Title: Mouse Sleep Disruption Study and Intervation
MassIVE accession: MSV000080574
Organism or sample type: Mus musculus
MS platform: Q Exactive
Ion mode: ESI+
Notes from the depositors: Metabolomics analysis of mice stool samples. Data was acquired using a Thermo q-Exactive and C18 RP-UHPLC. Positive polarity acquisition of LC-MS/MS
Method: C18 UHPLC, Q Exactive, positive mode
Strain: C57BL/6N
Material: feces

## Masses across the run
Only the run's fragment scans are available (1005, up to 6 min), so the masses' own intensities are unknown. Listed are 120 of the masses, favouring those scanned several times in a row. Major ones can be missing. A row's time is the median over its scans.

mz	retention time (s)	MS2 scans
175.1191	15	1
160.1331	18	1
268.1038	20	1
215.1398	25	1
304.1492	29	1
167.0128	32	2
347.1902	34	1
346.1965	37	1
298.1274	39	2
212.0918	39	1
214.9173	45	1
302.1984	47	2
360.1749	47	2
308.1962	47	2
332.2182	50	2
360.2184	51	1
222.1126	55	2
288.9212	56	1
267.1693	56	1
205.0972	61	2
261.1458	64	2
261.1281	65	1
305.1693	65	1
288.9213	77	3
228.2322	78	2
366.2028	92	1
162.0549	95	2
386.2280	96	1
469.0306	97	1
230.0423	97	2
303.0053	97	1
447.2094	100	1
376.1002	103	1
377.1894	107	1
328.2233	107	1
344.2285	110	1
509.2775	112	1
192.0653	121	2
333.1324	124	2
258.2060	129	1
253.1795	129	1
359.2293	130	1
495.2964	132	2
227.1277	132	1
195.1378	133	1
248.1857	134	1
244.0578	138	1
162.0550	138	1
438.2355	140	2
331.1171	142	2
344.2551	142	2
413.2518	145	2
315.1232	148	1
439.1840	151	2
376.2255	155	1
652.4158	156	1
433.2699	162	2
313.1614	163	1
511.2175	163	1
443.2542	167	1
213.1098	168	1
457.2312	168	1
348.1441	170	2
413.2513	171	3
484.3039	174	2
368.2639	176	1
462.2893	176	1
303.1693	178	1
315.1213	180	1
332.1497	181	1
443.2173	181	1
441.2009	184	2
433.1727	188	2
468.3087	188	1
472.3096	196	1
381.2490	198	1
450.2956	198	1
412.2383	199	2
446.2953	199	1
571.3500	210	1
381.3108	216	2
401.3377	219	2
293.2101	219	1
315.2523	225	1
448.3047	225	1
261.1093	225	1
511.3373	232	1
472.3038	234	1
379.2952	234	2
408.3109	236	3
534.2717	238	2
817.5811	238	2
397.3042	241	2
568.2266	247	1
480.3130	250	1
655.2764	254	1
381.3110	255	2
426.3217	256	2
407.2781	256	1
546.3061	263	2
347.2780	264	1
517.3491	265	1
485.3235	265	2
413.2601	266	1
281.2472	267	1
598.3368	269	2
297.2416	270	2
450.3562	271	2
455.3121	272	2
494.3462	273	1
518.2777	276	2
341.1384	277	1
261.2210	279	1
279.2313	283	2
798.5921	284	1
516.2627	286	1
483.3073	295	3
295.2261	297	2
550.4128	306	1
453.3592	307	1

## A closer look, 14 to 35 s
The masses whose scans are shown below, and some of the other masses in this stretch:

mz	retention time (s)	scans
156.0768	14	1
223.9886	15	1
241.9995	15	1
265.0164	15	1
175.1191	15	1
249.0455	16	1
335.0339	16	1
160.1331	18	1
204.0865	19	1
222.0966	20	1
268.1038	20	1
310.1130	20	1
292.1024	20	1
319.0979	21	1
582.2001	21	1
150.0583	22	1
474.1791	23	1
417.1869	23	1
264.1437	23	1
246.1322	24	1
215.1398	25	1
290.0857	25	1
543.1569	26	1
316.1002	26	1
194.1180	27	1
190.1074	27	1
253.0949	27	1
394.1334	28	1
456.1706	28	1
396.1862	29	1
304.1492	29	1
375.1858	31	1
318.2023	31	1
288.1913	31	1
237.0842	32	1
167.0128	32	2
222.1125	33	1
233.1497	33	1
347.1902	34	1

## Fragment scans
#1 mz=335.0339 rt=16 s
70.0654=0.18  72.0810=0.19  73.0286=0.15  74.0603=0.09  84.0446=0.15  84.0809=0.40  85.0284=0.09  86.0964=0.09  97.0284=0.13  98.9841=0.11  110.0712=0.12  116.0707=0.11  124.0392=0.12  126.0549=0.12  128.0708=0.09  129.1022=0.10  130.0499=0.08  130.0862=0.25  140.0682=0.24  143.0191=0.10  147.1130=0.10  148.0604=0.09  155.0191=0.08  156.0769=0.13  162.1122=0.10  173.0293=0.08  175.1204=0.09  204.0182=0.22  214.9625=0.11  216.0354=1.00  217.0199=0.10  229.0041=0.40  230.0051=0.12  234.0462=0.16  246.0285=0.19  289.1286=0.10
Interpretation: Small ions: 130.0862 C6H12NO2+, 130.0499 C5H8NO3+, 128.0708 C6H10NO2+, 126.0549 C6H8NO2+, 124.0392 C6H6NO2+, 116.0707 C5H10NO2+, 110.0712 C5H8N3+, 97.0284 C5H5O2+, 86.0964 C5H12N+, 85.0284 C4H5O2+, 84.0809 C5H10N+, 84.0446 C4H6NO+, 74.0603 C3H8NO+, 73.0286 C3H5O2+, 72.0810 C4H10N+, 70.0654 C4H8N+. Formula candidates: C9H16N2NaO6S2+, score 0.14.

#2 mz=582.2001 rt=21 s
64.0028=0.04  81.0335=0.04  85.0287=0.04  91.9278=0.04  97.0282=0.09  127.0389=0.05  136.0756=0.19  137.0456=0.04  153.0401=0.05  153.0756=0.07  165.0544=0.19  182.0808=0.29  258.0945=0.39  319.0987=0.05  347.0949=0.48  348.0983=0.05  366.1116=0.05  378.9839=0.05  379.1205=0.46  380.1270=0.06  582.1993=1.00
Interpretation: Tentative composition C21H37NNaO16+. (p = 0.82).
Structure candidates for C21H37NO16 [M+Na]+, most likely first:
- COC1C(COC2OC(CO)C(O)C(O)C2OC2OC(CO)C(O)C(O)C2NC(C)=O)OC(O)C(O)C1O (0.09)
- COC1OC(CO)C(O)C(OC2OC(CO)C(O)C(O)C2OC2OC(CO)C(O)C(O)C2NC(C)=O)C1O (0.08)
- COC1C(O)C(CO)OC(OCC2OC(O)C(O)C(O)C2O)C1OC1OC(CO)C(O)C(O)C1NC(C)=O (0.07)
- COC1C(O)C(OC2C(CO)OC(O)C(O)C2O)OC(CO)C1OC1OC(CO)C(O)C(O)C1NC(C)=O (0.06)
- COC1OC(COC2OC(CO)C(O)C(O)C2OC2OC(CO)C(O)C(O)C2NC(C)=O)C(O)C(O)C1O (0.04)
- not listed (0.66)
Annotated peaks:
- m/z 582.1993 C21H37NNaO16+ precursor
- m/z 379.1205 C13H24NaO11+
- m/z 347.0949 C12H20NaO10+
- m/z 319.0987 C11H20NaO9+
- m/z 258.0945 C9H17NNaO6+
- m/z 182.0808 C9H12NO3+
- m/z 165.0544 C9H9O3+
- m/z 153.0756 C5H13O5+
- m/z 153.0401 C4H9O6+
- m/z 136.0756 C8H10NO+
- m/z 127.0389 C6H7O3+
- m/z 97.0282 C5H5O2+
- m/z 85.0287 C4H5O2+
- m/z 81.0335 C5H5O+

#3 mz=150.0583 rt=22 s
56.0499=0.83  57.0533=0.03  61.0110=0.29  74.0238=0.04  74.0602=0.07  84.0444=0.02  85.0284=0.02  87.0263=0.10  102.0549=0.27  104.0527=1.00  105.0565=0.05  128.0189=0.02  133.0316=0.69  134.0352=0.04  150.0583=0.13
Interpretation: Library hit: Methionine; C5H11NO2S; [M+H]+; C(N)(CCSC)C(=O)O. (Carboxylic acids and derivatives).
Annotated peaks:
- m/z 150.0583 C5H12NO2S+ precursor
- m/z 133.0316 C5H9O2S+ (NH3 lost)
- m/z 104.0527 C4H10NS+ (CH2O2 lost)
- m/z 102.0549 C4H8NO2+ (CH4S lost)
- m/z 87.0263 C4H7S+ (CH5NO2 lost)
- m/z 85.0284 C4H5O2+
- m/z 84.0444 C4H6NO+
- m/z 74.0602 C3H8NO+ (C2H4OS lost)
- m/z 74.0238 C2H4NO2+ (C3H8S lost)
- m/z 61.0110 C2H5S+ (C3H7NO2 lost)
- m/z 56.0499 C3H6N+ (C2H6O2S lost)

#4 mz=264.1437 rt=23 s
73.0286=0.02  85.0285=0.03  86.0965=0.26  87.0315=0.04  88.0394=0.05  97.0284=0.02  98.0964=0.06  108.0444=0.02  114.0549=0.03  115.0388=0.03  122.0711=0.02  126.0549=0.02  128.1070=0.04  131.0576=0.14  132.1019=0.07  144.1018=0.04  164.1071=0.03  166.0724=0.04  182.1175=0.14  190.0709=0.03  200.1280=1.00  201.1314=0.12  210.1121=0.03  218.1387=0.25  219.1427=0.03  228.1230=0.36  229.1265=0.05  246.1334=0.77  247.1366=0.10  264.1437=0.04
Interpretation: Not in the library, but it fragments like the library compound (CC(C)CC(NC(C=O)C(O)C(O)C(O)CO)C(=O)O) offset by -30.0106 = -CH2O. (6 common, 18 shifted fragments) Ion C11H22NO6+, neutral C11H21NO6. The link is tentative.
Annotated peaks:
- m/z 264.1437 C11H22NO6+ precursor
- m/z 246.1334 C11H20NO5+ (H2O lost)
- m/z 228.1230 C11H18NO4+ (2 H2O lost)
- m/z 218.1387 C10H20NO4+ (CH2O2 lost)
- m/z 210.1121 C11H16NO3+ (3 H2O lost)
- m/z 200.1280 C10H18NO3+ (CH2O2 + H2O lost)
- m/z 190.0709 C7H12NO5+ (C4H10O lost)
- m/z 182.1175 C10H16NO2+
- m/z 164.1071 C10H14NO+
- m/z 144.1018 C7H14NO2+ (C4H8O4 lost)
- m/z 132.1019 C6H14NO2+ (C5H8O4 lost)
- m/z 128.1070 C7H14NO+ (C4H8O5 lost)
- m/z 126.0549 C6H8NO2+
- m/z 114.0549 C5H8NO2+ (C6H14O4 lost)
- m/z 98.0964 C6H12N+ (C5H10O6 lost)
- m/z 97.0284 C5H5O2+
- m/z 88.0394 C3H6NO2+ (C8H16O4 lost)
- m/z 86.0965 C5H12N+ (C6H10O6 lost)
- m/z 85.0285 C4H5O2+ (C7H17NO4 lost)

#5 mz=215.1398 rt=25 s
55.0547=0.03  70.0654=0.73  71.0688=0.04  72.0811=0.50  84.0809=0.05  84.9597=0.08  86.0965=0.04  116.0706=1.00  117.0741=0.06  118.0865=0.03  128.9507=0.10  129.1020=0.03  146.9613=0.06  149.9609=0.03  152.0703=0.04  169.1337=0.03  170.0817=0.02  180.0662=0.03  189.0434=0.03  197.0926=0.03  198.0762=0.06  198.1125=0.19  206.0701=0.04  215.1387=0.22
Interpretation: Level 3: C10H18N2O3 | [M+H]+ | Valylproline or isomer | CC(C)C(N)C(=O)N1CCCC1C(=O)O. Compound class: Carboxylic acids and derivatives.
Annotated peaks:
- m/z 215.1387 C10H19N2O3+ precursor
- m/z 170.0817 C8H12NO3+ (C2H7N lost)
- m/z 116.0706 C5H10NO2+ (C5H9NO lost)
- m/z 86.0965 C5H12N+ (C5H7NO3 lost)
- m/z 84.0809 C5H10N+ (C5H9NO3 lost)
- m/z 72.0811 C4H10N+ (C6H9NO3 lost)
- m/z 70.0654 C4H8N+ (C6H11NO3 lost)
- m/z 55.0547 C4H7+ (C6H12N2O3 lost)

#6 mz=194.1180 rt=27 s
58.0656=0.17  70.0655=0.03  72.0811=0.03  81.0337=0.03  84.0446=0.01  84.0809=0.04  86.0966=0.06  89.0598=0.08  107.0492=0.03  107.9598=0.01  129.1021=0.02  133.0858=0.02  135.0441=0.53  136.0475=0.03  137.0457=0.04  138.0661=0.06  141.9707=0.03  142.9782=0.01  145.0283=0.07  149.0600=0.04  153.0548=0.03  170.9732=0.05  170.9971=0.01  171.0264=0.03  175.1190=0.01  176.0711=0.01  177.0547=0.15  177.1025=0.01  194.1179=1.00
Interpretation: Ion formula C11H16NO2+; adduct and structure open. (p = 1.00).
Structure candidates for C11H16NO2 [M]+, most likely first:
- (4-carboxyphenyl)methyl-trimethylazanium, C[N+](C)(C)Cc1ccc(C(=O)O)cc1 (0.15)
- not listed (0.85)
Annotated peaks:
- m/z 194.1179 C11H16NO2+ precursor
- m/z 149.0600 C9H9O2+ (C2H7N lost)
- m/z 135.0441 C8H7O2+ (C3H9N lost)
- m/z 107.0492 C7H7O+ (C4H9NO lost)
- m/z 86.0966 C5H12N+ (C6H4O2 lost)
- m/z 84.0809 C5H10N+ (C6H6O2 lost)
- m/z 81.0337 C5H5O+ (C6H11NO lost)
- m/z 72.0811 C4H10N+ (C7H6O2 lost)
- m/z 70.0655 C4H8N+ (C7H8O2 lost)
- m/z 58.0656 C3H8N+ (C8H8O2 lost)

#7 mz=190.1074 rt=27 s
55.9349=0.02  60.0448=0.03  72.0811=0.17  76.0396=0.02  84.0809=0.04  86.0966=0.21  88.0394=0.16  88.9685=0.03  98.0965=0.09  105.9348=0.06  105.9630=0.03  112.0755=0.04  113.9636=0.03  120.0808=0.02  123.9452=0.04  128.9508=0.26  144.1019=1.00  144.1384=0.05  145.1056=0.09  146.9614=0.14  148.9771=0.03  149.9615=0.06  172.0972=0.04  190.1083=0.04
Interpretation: Ion formula C8H16NO4+; adduct and structure open. (p = 1.00). Class: Carboxylic acids and derivatives.
Annotated peaks:
- m/z 190.1083 C8H16NO4+ precursor
- m/z 144.1019 C7H14NO2+ (CH2O2 lost)
- m/z 98.0965 C6H12N+ (C2H4O4 lost)
- m/z 88.0394 C3H6NO2+ (C5H10O2 lost)
- m/z 86.0966 C5H12N+ (C3H4O4 lost)
- m/z 84.0809 C5H10N+ (C3H6O4 lost)
- m/z 72.0811 C4H10N+ (C4H6O4 lost)

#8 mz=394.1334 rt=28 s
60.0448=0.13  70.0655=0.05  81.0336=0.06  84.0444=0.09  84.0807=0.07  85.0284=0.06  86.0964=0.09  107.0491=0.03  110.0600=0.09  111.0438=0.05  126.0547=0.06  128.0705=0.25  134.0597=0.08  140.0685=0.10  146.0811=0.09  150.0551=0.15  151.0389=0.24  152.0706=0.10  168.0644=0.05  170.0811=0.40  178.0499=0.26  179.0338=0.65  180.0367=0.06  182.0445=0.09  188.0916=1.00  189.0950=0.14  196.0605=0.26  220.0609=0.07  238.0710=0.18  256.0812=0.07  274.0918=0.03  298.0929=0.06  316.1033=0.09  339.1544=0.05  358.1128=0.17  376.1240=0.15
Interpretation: Likely formula C15H23NO11 ([M+H]+, ion C15H24NO11+). (p = 0.95).
Structure candidates for C15H23NO11 [M+H]+, most likely first:
- CC(=O)NC1C(O)CC(O)(C(=O)O)OC1C(OC(C)=O)C(O)COC(C)=O (0.30)
- CC(=O)NC1C(O)CC(O)(C(=O)O)OC1C(O)C(COC(C)=O)OC(C)=O (0.11)
- CC(=O)NC(C(O)CC(=O)C(=O)O)C(O)C(OC(C)=O)C(O)COC(C)=O (0.10)
- CC(=O)OC1CC(O)(C(=O)O)OC(C(O)C(O)CO)C1N(C(C)=O)C(C)=O (0.03)
- not listed (0.46)
Annotated peaks:
- m/z 376.1240 C15H22NO10+ (H2O lost)
- m/z 358.1128 C15H20NO9+ (2 H2O lost)
- m/z 316.1033 C13H18NO8+ (C2H6O3 lost)
- m/z 298.0929 C13H16NO7+
- m/z 256.0812 C11H14NO6+ (C4H10O5 lost)
- m/z 196.0605 C9H10NO4+ (C6H14O7 lost)
- m/z 188.0916 C8H14NO4+
- m/z 182.0445 C8H8NO4+
- m/z 179.0338 C9H7O4+
- m/z 178.0499 C9H8NO3+
- m/z 170.0811 C8H12NO3+
- m/z 152.0706 C8H10NO2+
- m/z 151.0389 C8H7O3+
- m/z 150.0551 C8H8NO2+
- m/z 146.0811 C6H12NO3+
- m/z 134.0597 C8H8NO+
- m/z 128.0705 C6H10NO2+
- m/z 126.0547 C6H8NO2+
- m/z 111.0438 C6H7O2+
- m/z 110.0600 C6H8NO+
- m/z 86.0964 C5H12N+
- m/z 85.0284 C4H5O2+
- m/z 84.0807 C5H10N+
- m/z 84.0444 C4H6NO+
- m/z 81.0336 C5H5O+
- m/z 70.0655 C4H8N+
- m/z 60.0448 C2H6NO+

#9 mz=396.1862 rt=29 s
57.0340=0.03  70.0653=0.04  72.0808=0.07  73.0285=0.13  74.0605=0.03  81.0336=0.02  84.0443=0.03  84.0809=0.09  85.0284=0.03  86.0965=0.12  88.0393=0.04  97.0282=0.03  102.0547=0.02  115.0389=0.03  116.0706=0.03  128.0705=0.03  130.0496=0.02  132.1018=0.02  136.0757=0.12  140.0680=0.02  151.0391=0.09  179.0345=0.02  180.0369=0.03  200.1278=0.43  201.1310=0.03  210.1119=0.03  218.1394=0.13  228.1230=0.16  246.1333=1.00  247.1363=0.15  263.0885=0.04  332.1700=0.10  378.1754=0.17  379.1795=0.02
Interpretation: Tentative composition C16H30NO10+. (p = 0.76).
Annotated peaks:
- m/z 378.1754 C16H28NO9+ (H2O lost)
- m/z 332.1700 C15H26NO7+ (CH2O2 + H2O lost)
- m/z 246.1333 C11H20NO5+ (C5H10O5 lost)
- m/z 228.1230 C11H18NO4+ (C5H12O6 lost)
- m/z 218.1394 C10H20NO4+ (C6H10O6 lost)
- m/z 200.1278 C10H18NO3+ (C6H12O7 lost)
- m/z 151.0391 C8H7O3+
- m/z 136.0757 C8H10NO+
- m/z 86.0965 C5H12N+
- m/z 84.0809 C5H10N+
- m/z 73.0285 C3H5O2+
- m/z 72.0808 C4H10N+

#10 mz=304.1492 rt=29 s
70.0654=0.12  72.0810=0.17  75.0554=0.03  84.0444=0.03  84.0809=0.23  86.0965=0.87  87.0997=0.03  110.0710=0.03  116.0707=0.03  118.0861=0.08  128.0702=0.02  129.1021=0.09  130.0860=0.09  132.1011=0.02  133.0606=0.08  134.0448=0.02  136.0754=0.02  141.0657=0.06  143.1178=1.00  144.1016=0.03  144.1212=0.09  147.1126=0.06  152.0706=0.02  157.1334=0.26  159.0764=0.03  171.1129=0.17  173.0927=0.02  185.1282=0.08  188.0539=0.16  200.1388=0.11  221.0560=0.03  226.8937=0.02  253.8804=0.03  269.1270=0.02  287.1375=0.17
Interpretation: Likely formula C12H21N3O6 ([M+H]+, ion C12H22N3O6+). (p = 0.97).
Structure candidates for C12H21N3O6 [M+H]+, most likely first:
- Gly-Ile-Asp, CCC(C)C(NC(=O)CN)C(=O)NC(CC(=O)O)C(=O)O (0.10)
- Gly-Leu-Asp, CC(C)CC(NC(=O)CN)C(=O)NC(CC(=O)O)C(=O)O (0.06)
- not listed (0.84)
Annotated peaks:
- m/z 200.1388 C9H18N3O2+ (C3H4O4 lost)
- m/z 185.1282 C9H17N2O2+ (C3H5NO4 lost)
- m/z 171.1129 C8H15N2O2+ (C4H7NO4 lost)
- m/z 157.1334 C8H17N2O+ (C4H5NO5 lost)
- m/z 147.1126 C6H15N2O2+ (C6H7NO4 lost)
- m/z 143.1178 C7H15N2O+ (C5H7NO5 lost)
- m/z 141.0657 C6H9N2O2+ (C6H13NO4 lost)
- m/z 133.0606 C4H9N2O3+ (C8H13NO3 lost)
- m/z 130.0860 C6H12NO2+ (C6H10N2O4 lost)
- m/z 129.1021 C6H13N2O+ (C6H9NO5 lost)
- m/z 118.0861 C5H12NO2+ (C7H10N2O4 lost)
- m/z 86.0965 C5H12N+
- m/z 84.0809 C5H10N+
- m/z 72.0810 C4H10N+
- m/z 70.0654 C4H8N+

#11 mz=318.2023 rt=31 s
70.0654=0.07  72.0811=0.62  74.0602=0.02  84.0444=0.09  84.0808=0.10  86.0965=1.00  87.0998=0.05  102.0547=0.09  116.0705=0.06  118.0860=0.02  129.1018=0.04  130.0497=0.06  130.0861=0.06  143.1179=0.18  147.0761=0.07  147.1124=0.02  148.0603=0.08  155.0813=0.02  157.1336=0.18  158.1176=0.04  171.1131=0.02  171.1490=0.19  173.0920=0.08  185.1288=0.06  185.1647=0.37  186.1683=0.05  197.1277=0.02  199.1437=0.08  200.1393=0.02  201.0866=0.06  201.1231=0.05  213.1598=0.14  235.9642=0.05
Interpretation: Likely formula C14H27N3O5 ([M+H]+, ion C14H28N3O5+). (p = 0.97). Class: Polypeptides.
Annotated peaks:
- m/z 213.1598 C11H21N2O2+ (C3H7NO3 lost)
- m/z 201.1231 C9H17N2O3+ (C5H11NO2 lost)
- m/z 201.0866 C8H13N2O4+ (C6H15NO lost)
- m/z 199.1437 C10H19N2O2+ (C4H9NO3 lost)
- m/z 185.1647 C10H21N2O+ (C4H7NO4 lost)
- m/z 185.1288 C9H17N2O2+ (C5H11NO3 lost)
- m/z 173.0920 C7H13N2O3+ (C7H15NO2 lost)
- m/z 171.1490 C9H19N2O+ (C5H9NO4 lost)
- m/z 157.1336 C8H17N2O+ (C6H11NO4 lost)
- m/z 148.0603 C5H10NO4+ (C9H18N2O lost)
- m/z 147.0761 C5H11N2O3+ (C9H17NO2 lost)
- m/z 143.1179 C7H15N2O+ (C7H13NO4 lost)
- m/z 130.0861 C6H12NO2+ (C8H16N2O3 lost)
- m/z 130.0497 C5H8NO3+ (C9H20N2O2 lost)
- m/z 129.1018 C6H13N2O+ (C8H15NO4 lost)
- m/z 116.0705 C5H10NO2+
- m/z 102.0547 C4H8NO2+
- m/z 86.0965 C5H12N+
- m/z 84.0808 C5H10N+
- m/z 84.0444 C4H6NO+
- m/z 72.0811 C4H10N+
- m/z 70.0654 C4H8N+

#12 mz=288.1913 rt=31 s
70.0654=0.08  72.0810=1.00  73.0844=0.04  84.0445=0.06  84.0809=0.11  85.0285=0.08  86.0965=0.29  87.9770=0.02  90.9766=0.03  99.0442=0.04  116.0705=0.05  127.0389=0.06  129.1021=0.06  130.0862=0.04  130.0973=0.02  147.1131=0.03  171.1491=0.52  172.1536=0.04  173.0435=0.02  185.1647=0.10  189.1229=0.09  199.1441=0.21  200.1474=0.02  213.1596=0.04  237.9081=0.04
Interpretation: Likely formula C13H25N3O4 ([M+H]+, ion C13H26N3O4+). (p = 0.96).
Structure candidates for C13H25N3O4 [M+H]+, most likely first:
- Val-Val-Ala, CC(NC(=O)C(NC(=O)C(N)C(C)C)C(C)C)C(=O)O (0.27)
- Val-Ala-Val, CC(NC(=O)C(N)C(C)C)C(=O)NC(C(=O)O)C(C)C (0.07)
- not listed (0.66)
Annotated peaks:
- m/z 213.1596 C11H21N2O2+ (C2H5NO2 lost)
- m/z 199.1441 C10H19N2O2+ (C3H7NO2 lost)
- m/z 189.1229 C8H17N2O3+ (C5H9NO lost)
- m/z 185.1647 C10H21N2O+ (C3H5NO3 lost)
- m/z 171.1491 C9H19N2O+ (C4H7NO3 lost)
- m/z 130.0862 C6H12NO2+ (C7H14N2O2 lost)
- m/z 129.1021 C6H13N2O+ (C7H13NO3 lost)
- m/z 127.0389 C6H7O3+ (C7H19N3O lost)
- m/z 116.0705 C5H10NO2+ (C8H16N2O2 lost)
- m/z 86.0965 C5H12N+
- m/z 85.0285 C4H5O2+
- m/z 84.0809 C5H10N+
- m/z 84.0445 C4H6NO+
- m/z 72.0810 C4H10N+
- m/z 70.0654 C4H8N+

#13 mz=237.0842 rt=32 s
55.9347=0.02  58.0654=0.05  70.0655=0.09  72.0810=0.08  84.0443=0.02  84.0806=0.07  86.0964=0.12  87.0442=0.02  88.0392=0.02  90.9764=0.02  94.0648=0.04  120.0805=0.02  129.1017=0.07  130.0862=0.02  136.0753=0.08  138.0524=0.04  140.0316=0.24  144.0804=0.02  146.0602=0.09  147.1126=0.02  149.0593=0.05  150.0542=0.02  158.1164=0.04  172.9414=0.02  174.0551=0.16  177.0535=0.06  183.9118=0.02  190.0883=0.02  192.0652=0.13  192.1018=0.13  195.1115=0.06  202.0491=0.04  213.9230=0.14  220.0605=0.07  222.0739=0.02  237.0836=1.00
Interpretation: Likely formula C9H14N2O4 ([M+Na]+, ion C9H14N2NaO4+). (p = 0.94). Class: Carboxylic acids and derivatives.
Structure candidates for C9H14N2O4 [M+Na]+, most likely first:
- NC(=O)CCC(=O)N1CCCC1C(=O)O (in silico) (0.09)
- 1-(2-acetamidoacetyl)pyrrolidine-2-carboxylic acid, CC(=O)NCC(=O)N1CCCC1C(=O)O (0.06)
- not listed (0.85)
Annotated peaks:
- m/z 237.0836 C9H14N2NaO4+ precursor
- m/z 150.0542 C8H8NO2+
- m/z 149.0593 C9H9O2+
- m/z 146.0602 C9H8NO+
- m/z 140.0316 C4H7NNaO3+ (C5H7NO lost)
- m/z 138.0524 C5H9NNaO2+ (C4H5NO2 lost)
- m/z 136.0753 C8H10NO+ (CH4NNaO3 lost)
- m/z 130.0862 C6H12NO2+ (C3H2NNaO2 lost)
- m/z 129.1017 C6H13N2O+ (C3HNaO3 lost)
- m/z 120.0805 C8H10N+ (CH4NNaO4 lost)
- m/z 94.0648 C6H8N+ (C3H6NNaO4 lost)
- m/z 88.0392 C3H6NO2+ (C6H8NNaO2 lost)
- m/z 87.0442 C4H7O2+ (C5H7N2NaO2 lost)
- m/z 86.0964 C5H12N+ (C4H2NNaO4 lost)
- m/z 84.0806 C5H10N+ (C4H4NNaO4 lost)
- m/z 84.0443 C4H6NO+ (C5H8NNaO3 lost)
- m/z 72.0810 C4H10N+ (C5H4NNaO4 lost)
- m/z 70.0655 C4H8N+ (C5H6NNaO4 lost)
- m/z 58.0654 C3H8N+ (C6H6NNaO4 lost)

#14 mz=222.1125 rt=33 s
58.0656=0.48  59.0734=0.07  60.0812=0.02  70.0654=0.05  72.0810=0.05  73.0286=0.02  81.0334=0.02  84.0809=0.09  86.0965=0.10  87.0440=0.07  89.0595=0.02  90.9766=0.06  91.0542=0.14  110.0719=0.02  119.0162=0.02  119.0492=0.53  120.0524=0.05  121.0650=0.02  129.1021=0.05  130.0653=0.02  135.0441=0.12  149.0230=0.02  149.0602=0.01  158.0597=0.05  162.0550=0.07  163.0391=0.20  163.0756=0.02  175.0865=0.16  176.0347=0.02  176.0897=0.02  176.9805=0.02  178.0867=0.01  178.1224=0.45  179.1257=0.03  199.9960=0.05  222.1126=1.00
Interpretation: Ion formula C12H16NO3+; adduct and structure open. (p = 1.00).
Structure candidates for C12H16NO3 [M]+, most likely first:
- C[N+](C)(C)CC(=O)c1ccc(C(=O)O)cc1 (in silico) (0.09)
- C[N+](C)(C)C(C(=O)O)C(=O)c1ccccc1 (in silico) (0.07)
- not listed (0.84)
Annotated peaks:
- m/z 222.1126 C12H16NO3+ precursor
- m/z 178.1224 C11H16NO+ (CO2 lost)
- m/z 163.0391 C9H7O3+ (C3H9N lost)
- m/z 162.0550 C9H8NO2+ (C3H8O lost)
- m/z 158.0597 C10H8NO+
- m/z 135.0441 C8H7O2+ (C4H9NO lost)
- m/z 119.0492 C8H7O+ (C4H9NO2 lost)
- m/z 91.0542 C7H7+ (C5H9NO3 lost)
- m/z 87.0440 C4H7O2+ (C8H9NO lost)
- m/z 86.0965 C5H12N+ (C7H4O3 lost)
- m/z 84.0809 C5H10N+ (C7H6O3 lost)
- m/z 73.0286 C3H5O2+ (C9H11NO lost)
- m/z 72.0810 C4H10N+ (C8H6O3 lost)
- m/z 70.0654 C4H8N+ (C8H8O3 lost)
- m/z 58.0656 C3H8N+ (C9H8O3 lost)

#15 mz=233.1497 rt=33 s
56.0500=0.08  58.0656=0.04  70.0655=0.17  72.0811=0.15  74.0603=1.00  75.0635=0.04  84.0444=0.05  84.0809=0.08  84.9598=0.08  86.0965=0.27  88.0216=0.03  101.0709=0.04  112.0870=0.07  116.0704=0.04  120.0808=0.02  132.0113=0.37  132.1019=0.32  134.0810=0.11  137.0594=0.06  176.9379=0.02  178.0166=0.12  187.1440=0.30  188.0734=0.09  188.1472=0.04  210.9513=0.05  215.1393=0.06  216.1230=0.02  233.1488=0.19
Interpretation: Likely formula C10H20N2O4 ([M+H]+, ion C10H21N2O4+). (p = 0.95). Class: Carboxylic acids and derivatives.
Annotated peaks:
- m/z 233.1488 C10H21N2O4+ precursor
- m/z 215.1393 C10H19N2O3+ (H2O lost)
- m/z 187.1440 C9H19N2O2+ (CH2O2 lost)
- m/z 137.0594 C8H9O2+
- m/z 134.0810 C5H12NO3+ (C5H9NO lost)
- m/z 132.1019 C6H14NO2+ (C4H7NO2 lost)
- m/z 116.0704 C5H10NO2+ (C5H11NO2 lost)
- m/z 101.0709 C4H9N2O+ (C6H12O3 lost)
- m/z 86.0965 C5H12N+ (C5H9NO4 lost)
- m/z 84.0809 C5H10N+ (C5H11NO4 lost)
- m/z 84.0444 C4H6NO+ (C6H15NO3 lost)
- m/z 74.0603 C3H8NO+ (C7H13NO3 lost)
- m/z 72.0811 C4H10N+ (C6H11NO4 lost)
- m/z 70.0655 C4H8N+ (C6H13NO4 lost)
- m/z 58.0656 C3H8N+ (C7H13NO4 lost)
- m/z 56.0500 C3H6N+ (C7H15NO4 lost)

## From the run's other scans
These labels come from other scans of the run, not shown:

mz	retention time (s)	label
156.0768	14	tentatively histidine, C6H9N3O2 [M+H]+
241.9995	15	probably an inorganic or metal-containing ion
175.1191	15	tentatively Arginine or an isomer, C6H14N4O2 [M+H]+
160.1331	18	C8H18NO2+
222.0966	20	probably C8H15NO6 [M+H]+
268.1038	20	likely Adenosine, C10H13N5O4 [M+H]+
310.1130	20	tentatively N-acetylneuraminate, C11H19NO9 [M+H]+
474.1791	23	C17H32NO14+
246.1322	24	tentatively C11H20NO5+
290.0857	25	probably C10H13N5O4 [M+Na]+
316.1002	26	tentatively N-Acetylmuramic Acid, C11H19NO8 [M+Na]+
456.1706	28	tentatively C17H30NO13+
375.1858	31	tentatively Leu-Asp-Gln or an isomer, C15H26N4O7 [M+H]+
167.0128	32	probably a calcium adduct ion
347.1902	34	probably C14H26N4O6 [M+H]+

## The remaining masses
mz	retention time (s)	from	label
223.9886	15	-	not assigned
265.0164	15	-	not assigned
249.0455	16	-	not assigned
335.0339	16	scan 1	not assigned
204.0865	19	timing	probably [M+H-H2O]+ of the molecule that gives 222.0966 (C8H15NO6)
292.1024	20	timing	probably [M+H-H2O]+ of the molecule that gives 310.1130 (tentatively N-acetylneuraminate)
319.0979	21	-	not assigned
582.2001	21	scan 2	tentatively C21H37NNaO16+
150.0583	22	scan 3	putatively Methionine, C5H11NO2S [M+H]+
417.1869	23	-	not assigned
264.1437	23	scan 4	C11H22NO6+
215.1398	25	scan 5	tentatively Valylproline or an isomer, C10H18N2O3 [M+H]+
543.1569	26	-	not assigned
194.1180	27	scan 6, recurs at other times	C11H16NO2+ (perhaps background, or a peak's tail)
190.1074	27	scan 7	C8H16NO4+
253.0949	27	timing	probably [M+K]+ of the molecule that gives 215.1398 (tentatively Valylproline or an isomer)
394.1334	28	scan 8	probably C15H23NO11 [M+H]+
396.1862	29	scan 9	tentatively C16H30NO10+
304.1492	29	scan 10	probably C12H21N3O6 [M+H]+
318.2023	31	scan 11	probably C14H27N3O5 [M+H]+
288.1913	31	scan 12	probably C13H25N3O4 [M+H]+
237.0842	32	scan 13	probably C9H14N2O4 [M+Na]+
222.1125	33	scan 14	C12H16NO3+
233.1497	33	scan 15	probably C10H20N2O4 [M+H]+

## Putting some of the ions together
- At 20 s, 2 masses probably come from one molecule, C8H15NO6: 222.0966 [M+H]+ and 204.0865 [M+H-H2O]+.
- At 20 s, 2 masses probably come from one molecule, tentatively N-acetylneuraminate (C11H19NO9): 310.1130 [M+H]+ and 292.1024 [M+H-H2O]+.
- At 25 s, 2 masses probably come from one molecule, tentatively Valylproline or an isomer (C10H18N2O3): 215.1398 [M+H]+ and 253.0949 [M+K]+.